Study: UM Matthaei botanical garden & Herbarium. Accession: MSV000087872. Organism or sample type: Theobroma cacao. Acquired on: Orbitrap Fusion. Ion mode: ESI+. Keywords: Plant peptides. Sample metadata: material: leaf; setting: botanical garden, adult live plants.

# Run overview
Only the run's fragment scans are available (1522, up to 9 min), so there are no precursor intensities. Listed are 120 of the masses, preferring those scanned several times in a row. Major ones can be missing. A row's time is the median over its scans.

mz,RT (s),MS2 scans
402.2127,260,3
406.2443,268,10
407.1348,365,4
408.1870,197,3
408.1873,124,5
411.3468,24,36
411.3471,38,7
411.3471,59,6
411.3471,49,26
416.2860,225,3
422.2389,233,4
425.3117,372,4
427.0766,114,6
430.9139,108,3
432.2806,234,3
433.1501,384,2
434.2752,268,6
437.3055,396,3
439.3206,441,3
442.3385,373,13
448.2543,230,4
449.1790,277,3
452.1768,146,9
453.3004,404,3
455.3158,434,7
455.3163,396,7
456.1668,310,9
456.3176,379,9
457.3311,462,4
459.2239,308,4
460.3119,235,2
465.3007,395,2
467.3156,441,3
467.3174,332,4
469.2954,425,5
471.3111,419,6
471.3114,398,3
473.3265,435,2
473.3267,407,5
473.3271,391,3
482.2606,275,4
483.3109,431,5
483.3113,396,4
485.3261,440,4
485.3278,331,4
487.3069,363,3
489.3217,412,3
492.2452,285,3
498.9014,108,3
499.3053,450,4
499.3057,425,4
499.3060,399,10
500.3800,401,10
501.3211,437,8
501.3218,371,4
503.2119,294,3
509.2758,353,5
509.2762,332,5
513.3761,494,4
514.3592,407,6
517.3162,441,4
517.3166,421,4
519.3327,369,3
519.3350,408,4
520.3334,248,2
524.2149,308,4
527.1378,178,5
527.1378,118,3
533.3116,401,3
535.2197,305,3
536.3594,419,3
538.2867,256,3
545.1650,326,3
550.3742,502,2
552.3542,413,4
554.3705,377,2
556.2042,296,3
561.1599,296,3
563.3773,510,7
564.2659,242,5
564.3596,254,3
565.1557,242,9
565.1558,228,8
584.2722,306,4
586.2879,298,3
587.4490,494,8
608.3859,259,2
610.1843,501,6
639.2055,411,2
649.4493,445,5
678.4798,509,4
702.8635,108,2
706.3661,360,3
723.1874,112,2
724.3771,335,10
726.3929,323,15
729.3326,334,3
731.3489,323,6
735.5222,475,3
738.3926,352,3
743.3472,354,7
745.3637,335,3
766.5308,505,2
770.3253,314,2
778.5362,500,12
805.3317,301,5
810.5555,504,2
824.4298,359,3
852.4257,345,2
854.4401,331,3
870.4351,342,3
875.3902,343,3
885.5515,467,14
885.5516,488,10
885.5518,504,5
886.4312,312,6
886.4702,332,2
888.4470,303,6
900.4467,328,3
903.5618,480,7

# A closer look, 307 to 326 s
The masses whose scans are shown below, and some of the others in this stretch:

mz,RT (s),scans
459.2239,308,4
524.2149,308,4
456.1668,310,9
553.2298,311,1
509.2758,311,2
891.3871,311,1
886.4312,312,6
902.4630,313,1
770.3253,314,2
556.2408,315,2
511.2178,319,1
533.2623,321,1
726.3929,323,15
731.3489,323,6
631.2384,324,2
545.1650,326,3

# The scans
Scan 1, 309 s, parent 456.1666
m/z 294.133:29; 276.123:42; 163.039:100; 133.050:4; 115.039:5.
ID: Best ion formula, uncertain: C24H26NO8+.
Annotated peaks:
  115.039 C5H7O3+
  133.050 C5H9O4+
  163.039 C9H7O3+
  276.123 C15H18NO4+
  294.133 C15H20NO5+

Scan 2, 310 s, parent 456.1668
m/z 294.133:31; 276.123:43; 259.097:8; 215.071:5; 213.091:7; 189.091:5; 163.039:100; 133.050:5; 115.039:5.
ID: Best ion formula, uncertain: C24H26NO8+.
Annotated peaks:
  115.039 C5H7O3+
  133.050 C5H9O4+
  163.039 C9H7O3+
  189.091 C12H13O2+
  213.091 C14H13O2+
  215.071 C13H11O3+
  259.097 C15H15O4+
  276.123 C15H18NO4+
  294.133 C15H20NO5+

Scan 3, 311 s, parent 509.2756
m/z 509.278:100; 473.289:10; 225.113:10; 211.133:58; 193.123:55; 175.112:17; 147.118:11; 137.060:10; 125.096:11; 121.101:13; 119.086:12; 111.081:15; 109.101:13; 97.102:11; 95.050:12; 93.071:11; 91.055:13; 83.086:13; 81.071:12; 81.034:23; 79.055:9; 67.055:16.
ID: Small ions: 137.060 C8H9O2+, 125.096 C8H13O+, 121.101 C9H13+, 119.086 C9H11+, 109.101 C8H13+, 95.050 C6H7O+, 83.086 C6H11+, 79.055 C6H7+.

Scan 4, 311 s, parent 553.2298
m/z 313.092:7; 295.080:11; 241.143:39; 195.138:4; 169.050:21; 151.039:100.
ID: Likely formula C27H36O12 ([M+H]+, ion C27H37O12+).
Annotated peaks:
  151.039 C8H7O3+
  169.050 C8H9O4+
  195.138 C12H19O2+
  241.143 C13H21O4+
  313.092 C14H17O8+

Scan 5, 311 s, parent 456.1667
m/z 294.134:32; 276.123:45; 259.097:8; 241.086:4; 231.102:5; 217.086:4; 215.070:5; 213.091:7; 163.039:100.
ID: Best ion formula, uncertain: C24H26NO8+.
Annotated peaks:
  163.039 C9H7O3+
  213.091 C14H13O2+
  217.086 C13H13O3+
  231.102 C14H15O3+
  241.086 C15H13O3+
  259.097 C15H15O4+
  276.123 C15H18NO4+
  294.134 C15H20NO5+

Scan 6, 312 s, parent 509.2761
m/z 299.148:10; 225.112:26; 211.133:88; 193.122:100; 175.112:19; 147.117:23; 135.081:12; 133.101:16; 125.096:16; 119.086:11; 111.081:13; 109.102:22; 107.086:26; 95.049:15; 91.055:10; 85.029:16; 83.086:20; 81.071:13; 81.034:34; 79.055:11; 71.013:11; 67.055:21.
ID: Best ion formula, uncertain: C27H41O9+.
Annotated peaks:
  67.055 C5H7+
  71.013 C3H3O2+
  79.055 C6H7+
  81.034 C5H5O+
  81.071 C6H9+
  83.086 C6H11+
  85.029 C4H5O2+
  91.055 C7H7+
  95.049 C6H7O+
  107.086 C8H11+
  109.102 C8H13+
  111.081 C7H11O+
  119.086 C9H11+
  125.096 C8H13O+
  133.101 C10H13+
  135.081 C9H11O+
  147.117 C11H15+
  175.112 C12H15O+
  193.122 C12H17O2+
  211.133 C12H19O3+
  225.112 C12H17O4+
  299.148 C15H23O6+

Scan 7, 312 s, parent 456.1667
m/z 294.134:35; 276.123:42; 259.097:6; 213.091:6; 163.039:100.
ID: Best ion formula, uncertain: C24H26NO8+.
Annotated peaks:
  163.039 C9H7O3+
  213.091 C14H13O2+
  259.097 C15H15O4+
  276.123 C15H18NO4+
  294.134 C15H20NO5+

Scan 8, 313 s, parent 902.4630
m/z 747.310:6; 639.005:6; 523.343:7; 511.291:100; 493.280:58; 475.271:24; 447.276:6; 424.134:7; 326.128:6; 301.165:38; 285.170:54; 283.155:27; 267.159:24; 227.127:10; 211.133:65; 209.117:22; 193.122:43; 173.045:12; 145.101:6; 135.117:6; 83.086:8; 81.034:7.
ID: Small ions: 145.101 C11H13+, 135.117 C10H15+, 81.034 C5H5O+.

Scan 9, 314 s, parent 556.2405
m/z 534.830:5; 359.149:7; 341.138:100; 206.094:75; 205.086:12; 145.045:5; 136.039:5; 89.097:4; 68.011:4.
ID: No annotation.

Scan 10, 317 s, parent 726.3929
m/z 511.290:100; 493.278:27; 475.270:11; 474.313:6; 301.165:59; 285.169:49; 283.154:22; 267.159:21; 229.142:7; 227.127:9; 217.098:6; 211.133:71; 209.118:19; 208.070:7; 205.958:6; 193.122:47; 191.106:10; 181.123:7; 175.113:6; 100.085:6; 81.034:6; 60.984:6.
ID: Best ion formula, uncertain: C33H60NO16+.
Annotated peaks:
  81.034 C5H5O+
  175.113 C12H15O+
  181.123 C11H17O2+
  191.106 C12H15O2+
  193.122 C12H17O2+
  205.958 C4NO9+
  209.118 C12H17O3+
  211.133 C12H19O3+
  227.127 C12H19O4+
  267.159 C15H23O4+
  283.154 C15H23O5+
  285.169 C15H25O5+
  301.165 C15H25O6+

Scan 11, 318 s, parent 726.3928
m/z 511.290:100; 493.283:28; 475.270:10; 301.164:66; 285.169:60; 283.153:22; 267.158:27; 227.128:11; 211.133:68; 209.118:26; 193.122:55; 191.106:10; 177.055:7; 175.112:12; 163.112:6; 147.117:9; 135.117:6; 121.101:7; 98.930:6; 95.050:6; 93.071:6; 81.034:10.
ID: Best ion formula, uncertain: C33H60NO16+.

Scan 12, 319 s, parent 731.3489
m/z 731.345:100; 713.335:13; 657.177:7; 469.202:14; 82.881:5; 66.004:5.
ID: Best ion formula, uncertain: C33H56NaO16+. Another ion of the same compound would help confirm this.

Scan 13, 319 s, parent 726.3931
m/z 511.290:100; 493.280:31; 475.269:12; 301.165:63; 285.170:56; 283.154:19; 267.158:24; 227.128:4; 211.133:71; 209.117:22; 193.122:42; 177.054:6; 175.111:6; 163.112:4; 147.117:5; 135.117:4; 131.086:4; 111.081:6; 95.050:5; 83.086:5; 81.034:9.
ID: Best ion formula, uncertain: C33H60NO16+.
Annotated peaks:
  81.034 C5H5O+
  83.086 C6H11+
  95.050 C6H7O+
  111.081 C7H11O+
  131.086 C10H11+
  135.117 C10H15+
  147.117 C11H15+
  163.112 C11H15O+
  175.111 C12H15O+
  177.054 C10H9O3+
  193.122 C12H17O2+
  209.117 C12H17O3+
  211.133 C12H19O3+
  227.128 C12H19O4+
  283.154 C15H23O5+
  285.170 C15H25O5+
  301.165 C15H25O6+

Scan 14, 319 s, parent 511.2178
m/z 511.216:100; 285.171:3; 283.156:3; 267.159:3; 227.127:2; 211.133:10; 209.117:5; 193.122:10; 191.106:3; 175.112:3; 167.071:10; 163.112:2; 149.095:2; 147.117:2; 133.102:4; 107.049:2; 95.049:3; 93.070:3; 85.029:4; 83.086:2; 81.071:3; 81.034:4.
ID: Best ion formula, uncertain: C25H35O11+.
Annotated peaks:
  81.034 C5H5O+
  81.071 C6H9+
  83.086 C6H11+
  85.029 C4H5O2+
  93.070 C7H9+
  95.049 C6H7O+
  107.049 C7H7O+
  133.102 C10H13+
  147.117 C11H15+
  149.095 C10H13O+
  163.112 C11H15O+
  167.071 C9H11O3+
  175.112 C12H15O+
  191.106 C12H15O2+
  193.122 C12H17O2+
  209.117 C12H17O3+
  211.133 C12H19O3+
  267.159 C15H23O4+
  511.216 C25H35O11+ precursor

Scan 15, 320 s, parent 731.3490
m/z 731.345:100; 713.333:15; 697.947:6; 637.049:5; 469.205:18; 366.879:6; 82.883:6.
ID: Best ion formula, uncertain: C33H56NaO16+. Another ion of the same compound would help confirm this.

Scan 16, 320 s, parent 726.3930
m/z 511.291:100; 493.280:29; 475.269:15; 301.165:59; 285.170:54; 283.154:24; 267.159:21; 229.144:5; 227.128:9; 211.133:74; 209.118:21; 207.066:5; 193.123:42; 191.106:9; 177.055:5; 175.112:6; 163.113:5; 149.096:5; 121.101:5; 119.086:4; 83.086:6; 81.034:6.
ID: Best ion formula, uncertain: C33H60NO16+.
Annotated peaks:
  81.034 C5H5O+
  83.086 C6H11+
  119.086 C9H11+
  121.101 C9H13+
  149.096 C10H13O+
  163.113 C11H15O+
  175.112 C12H15O+
  177.055 C10H9O3+
  191.106 C12H15O2+
  193.123 C12H17O2+
  207.066 C11H11O4+
  209.118 C12H17O3+
  211.133 C12H19O3+
  227.128 C12H19O4+
  229.144 C12H21O4+
  267.159 C15H23O4+
  283.154 C15H23O5+
  285.170 C15H25O5+
  301.165 C15H25O6+

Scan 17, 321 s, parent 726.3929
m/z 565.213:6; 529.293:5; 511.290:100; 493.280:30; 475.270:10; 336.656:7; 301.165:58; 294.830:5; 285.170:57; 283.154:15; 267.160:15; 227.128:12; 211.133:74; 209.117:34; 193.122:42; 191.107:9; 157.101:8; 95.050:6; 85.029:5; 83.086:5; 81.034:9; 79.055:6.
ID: Best ion formula, uncertain: C33H60NO16+.
Annotated peaks:
  79.055 C6H7+
  81.034 C5H5O+
  83.086 C6H11+
  85.029 C4H5O2+
  95.050 C6H7O+
  157.101 C12H13+
  191.107 C12H15O2+
  193.122 C12H17O2+
  209.117 C12H17O3+
  211.133 C12H19O3+
  227.128 C12H19O4+
  267.160 C15H23O4+
  283.154 C15H23O5+
  285.170 C15H25O5+
  301.165 C15H25O6+

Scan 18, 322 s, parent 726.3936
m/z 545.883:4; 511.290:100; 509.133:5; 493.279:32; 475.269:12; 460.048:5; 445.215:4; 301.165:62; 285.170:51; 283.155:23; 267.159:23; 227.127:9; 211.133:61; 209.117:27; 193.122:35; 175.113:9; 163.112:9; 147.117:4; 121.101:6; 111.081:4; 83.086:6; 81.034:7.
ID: Best ion formula, uncertain: C33H60NO16+.
Annotated peaks:
  81.034 C5H5O+
  83.086 C6H11+
  111.081 C7H11O+
  121.101 C9H13+
  147.117 C11H15+
  163.112 C11H15O+
  175.113 C12H15O+
  193.122 C12H17O2+
  209.117 C12H17O3+
  211.133 C12H19O3+
  227.127 C12H19O4+
  267.159 C15H23O4+
  283.155 C15H23O5+
  285.170 C15H25O5+
  301.165 C15H25O6+

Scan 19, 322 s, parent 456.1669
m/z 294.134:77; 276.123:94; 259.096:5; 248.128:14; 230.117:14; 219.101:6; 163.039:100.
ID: Best ion formula, uncertain: C24H26NO8+.
Annotated peaks:
  163.039 C9H7O3+
  219.101 C13H15O3+
  230.117 C14H16NO2+
  248.128 C14H18NO3+
  259.096 C15H15O4+
  276.123 C15H18NO4+
  294.134 C15H20NO5+

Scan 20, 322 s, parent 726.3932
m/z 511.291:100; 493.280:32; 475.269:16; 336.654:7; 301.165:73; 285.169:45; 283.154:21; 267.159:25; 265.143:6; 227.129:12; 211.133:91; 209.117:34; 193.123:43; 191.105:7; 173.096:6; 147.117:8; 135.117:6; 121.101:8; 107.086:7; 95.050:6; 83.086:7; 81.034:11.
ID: Best ion formula, uncertain: C33H60NO16+.
Annotated peaks:
  81.034 C5H5O+
  83.086 C6H11+
  95.050 C6H7O+
  107.086 C8H11+
  121.101 C9H13+
  135.117 C10H15+
  147.117 C11H15+
  173.096 C12H13O+
  193.123 C12H17O2+
  209.117 C12H17O3+
  211.133 C12H19O3+
  227.129 C12H19O4+
  267.159 C15H23O4+
  283.154 C15H23O5+
  301.165 C15H25O6+

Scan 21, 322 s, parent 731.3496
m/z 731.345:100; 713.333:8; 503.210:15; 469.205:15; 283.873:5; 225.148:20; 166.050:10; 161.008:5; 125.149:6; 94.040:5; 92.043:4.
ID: Best ion formula, uncertain: C33H56NaO16+. Another ion of the same compound would help confirm this.
Annotated peaks:
  161.008 C5H5O6+
  225.148 C13H21O3+
  469.205 C21H34NaO10+
  503.210 C21H36NaO12+
  731.345 C33H56NaO16+ precursor

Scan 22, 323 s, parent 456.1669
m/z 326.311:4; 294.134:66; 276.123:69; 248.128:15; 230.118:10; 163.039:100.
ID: Best ion formula, uncertain: C24H26NO8+.
Annotated peaks:
  163.039 C9H7O3+
  230.118 C14H16NO2+
  248.128 C14H18NO3+
  276.123 C15H18NO4+
  294.134 C15H20NO5+

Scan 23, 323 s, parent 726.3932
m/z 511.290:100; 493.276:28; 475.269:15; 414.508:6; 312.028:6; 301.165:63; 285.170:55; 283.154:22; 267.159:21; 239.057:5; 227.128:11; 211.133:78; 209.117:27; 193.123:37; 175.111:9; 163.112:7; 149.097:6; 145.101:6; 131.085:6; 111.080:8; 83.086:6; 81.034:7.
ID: Best ion formula, uncertain: C33H60NO16+.
Annotated peaks:
  81.034 C5H5O+
  83.086 C6H11+
  111.080 C7H11O+
  131.085 C10H11+
  145.101 C11H13+
  149.097 C10H13O+
  163.112 C11H15O+
  175.111 C12H15O+
  193.123 C12H17O2+
  209.117 C12H17O3+
  211.133 C12H19O3+
  227.128 C12H19O4+
  267.159 C15H23O4+
  283.154 C15H23O5+
  285.170 C15H25O5+
  301.165 C15H25O6+

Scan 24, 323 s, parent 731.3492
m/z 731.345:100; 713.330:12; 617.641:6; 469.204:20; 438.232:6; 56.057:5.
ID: Best ion formula, uncertain: C33H56NaO16+. Another ion of the same compound would help confirm this.

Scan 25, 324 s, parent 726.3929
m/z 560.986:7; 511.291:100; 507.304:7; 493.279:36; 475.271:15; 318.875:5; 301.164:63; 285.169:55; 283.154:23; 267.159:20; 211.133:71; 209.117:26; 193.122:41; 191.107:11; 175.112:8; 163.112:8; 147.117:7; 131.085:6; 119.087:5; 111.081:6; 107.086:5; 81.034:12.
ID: Best ion formula, uncertain: C33H60NO16+.
Annotated peaks:
  81.034 C5H5O+
  107.086 C8H11+
  111.081 C7H11O+
  131.085 C10H11+
  147.117 C11H15+
  163.112 C11H15O+
  175.112 C12H15O+
  191.107 C12H15O2+
  193.122 C12H17O2+
  209.117 C12H17O3+
  211.133 C12H19O3+
  267.159 C15H23O4+
  283.154 C15H23O5+
  285.169 C15H25O5+
  301.164 C15H25O6+

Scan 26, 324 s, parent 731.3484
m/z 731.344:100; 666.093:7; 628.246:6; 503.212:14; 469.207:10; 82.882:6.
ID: Best ion formula, uncertain: C33H56NaO16+. Another ion of the same compound would help confirm this.
Annotated peaks:
  469.207 C23H33O10+
  731.344 C33H56NaO16+ precursor

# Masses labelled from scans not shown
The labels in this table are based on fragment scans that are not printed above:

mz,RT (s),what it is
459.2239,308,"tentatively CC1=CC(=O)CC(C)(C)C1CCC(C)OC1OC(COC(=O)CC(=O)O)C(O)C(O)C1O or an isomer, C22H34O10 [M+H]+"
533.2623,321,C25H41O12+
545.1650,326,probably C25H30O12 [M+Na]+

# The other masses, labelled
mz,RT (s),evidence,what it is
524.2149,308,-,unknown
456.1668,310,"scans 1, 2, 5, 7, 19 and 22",tentatively C24H26NO8+
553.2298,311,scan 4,probably C27H36O12 [M+H]+
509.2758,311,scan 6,tentatively C27H41O9+
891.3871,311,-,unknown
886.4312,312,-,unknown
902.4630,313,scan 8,unknown
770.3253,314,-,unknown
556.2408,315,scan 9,unknown
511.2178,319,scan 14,tentatively C25H35O11+
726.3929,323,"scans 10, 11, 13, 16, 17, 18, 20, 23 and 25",tentatively C33H60NO16+
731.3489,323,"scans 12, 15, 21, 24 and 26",tentatively C33H56NaO16+
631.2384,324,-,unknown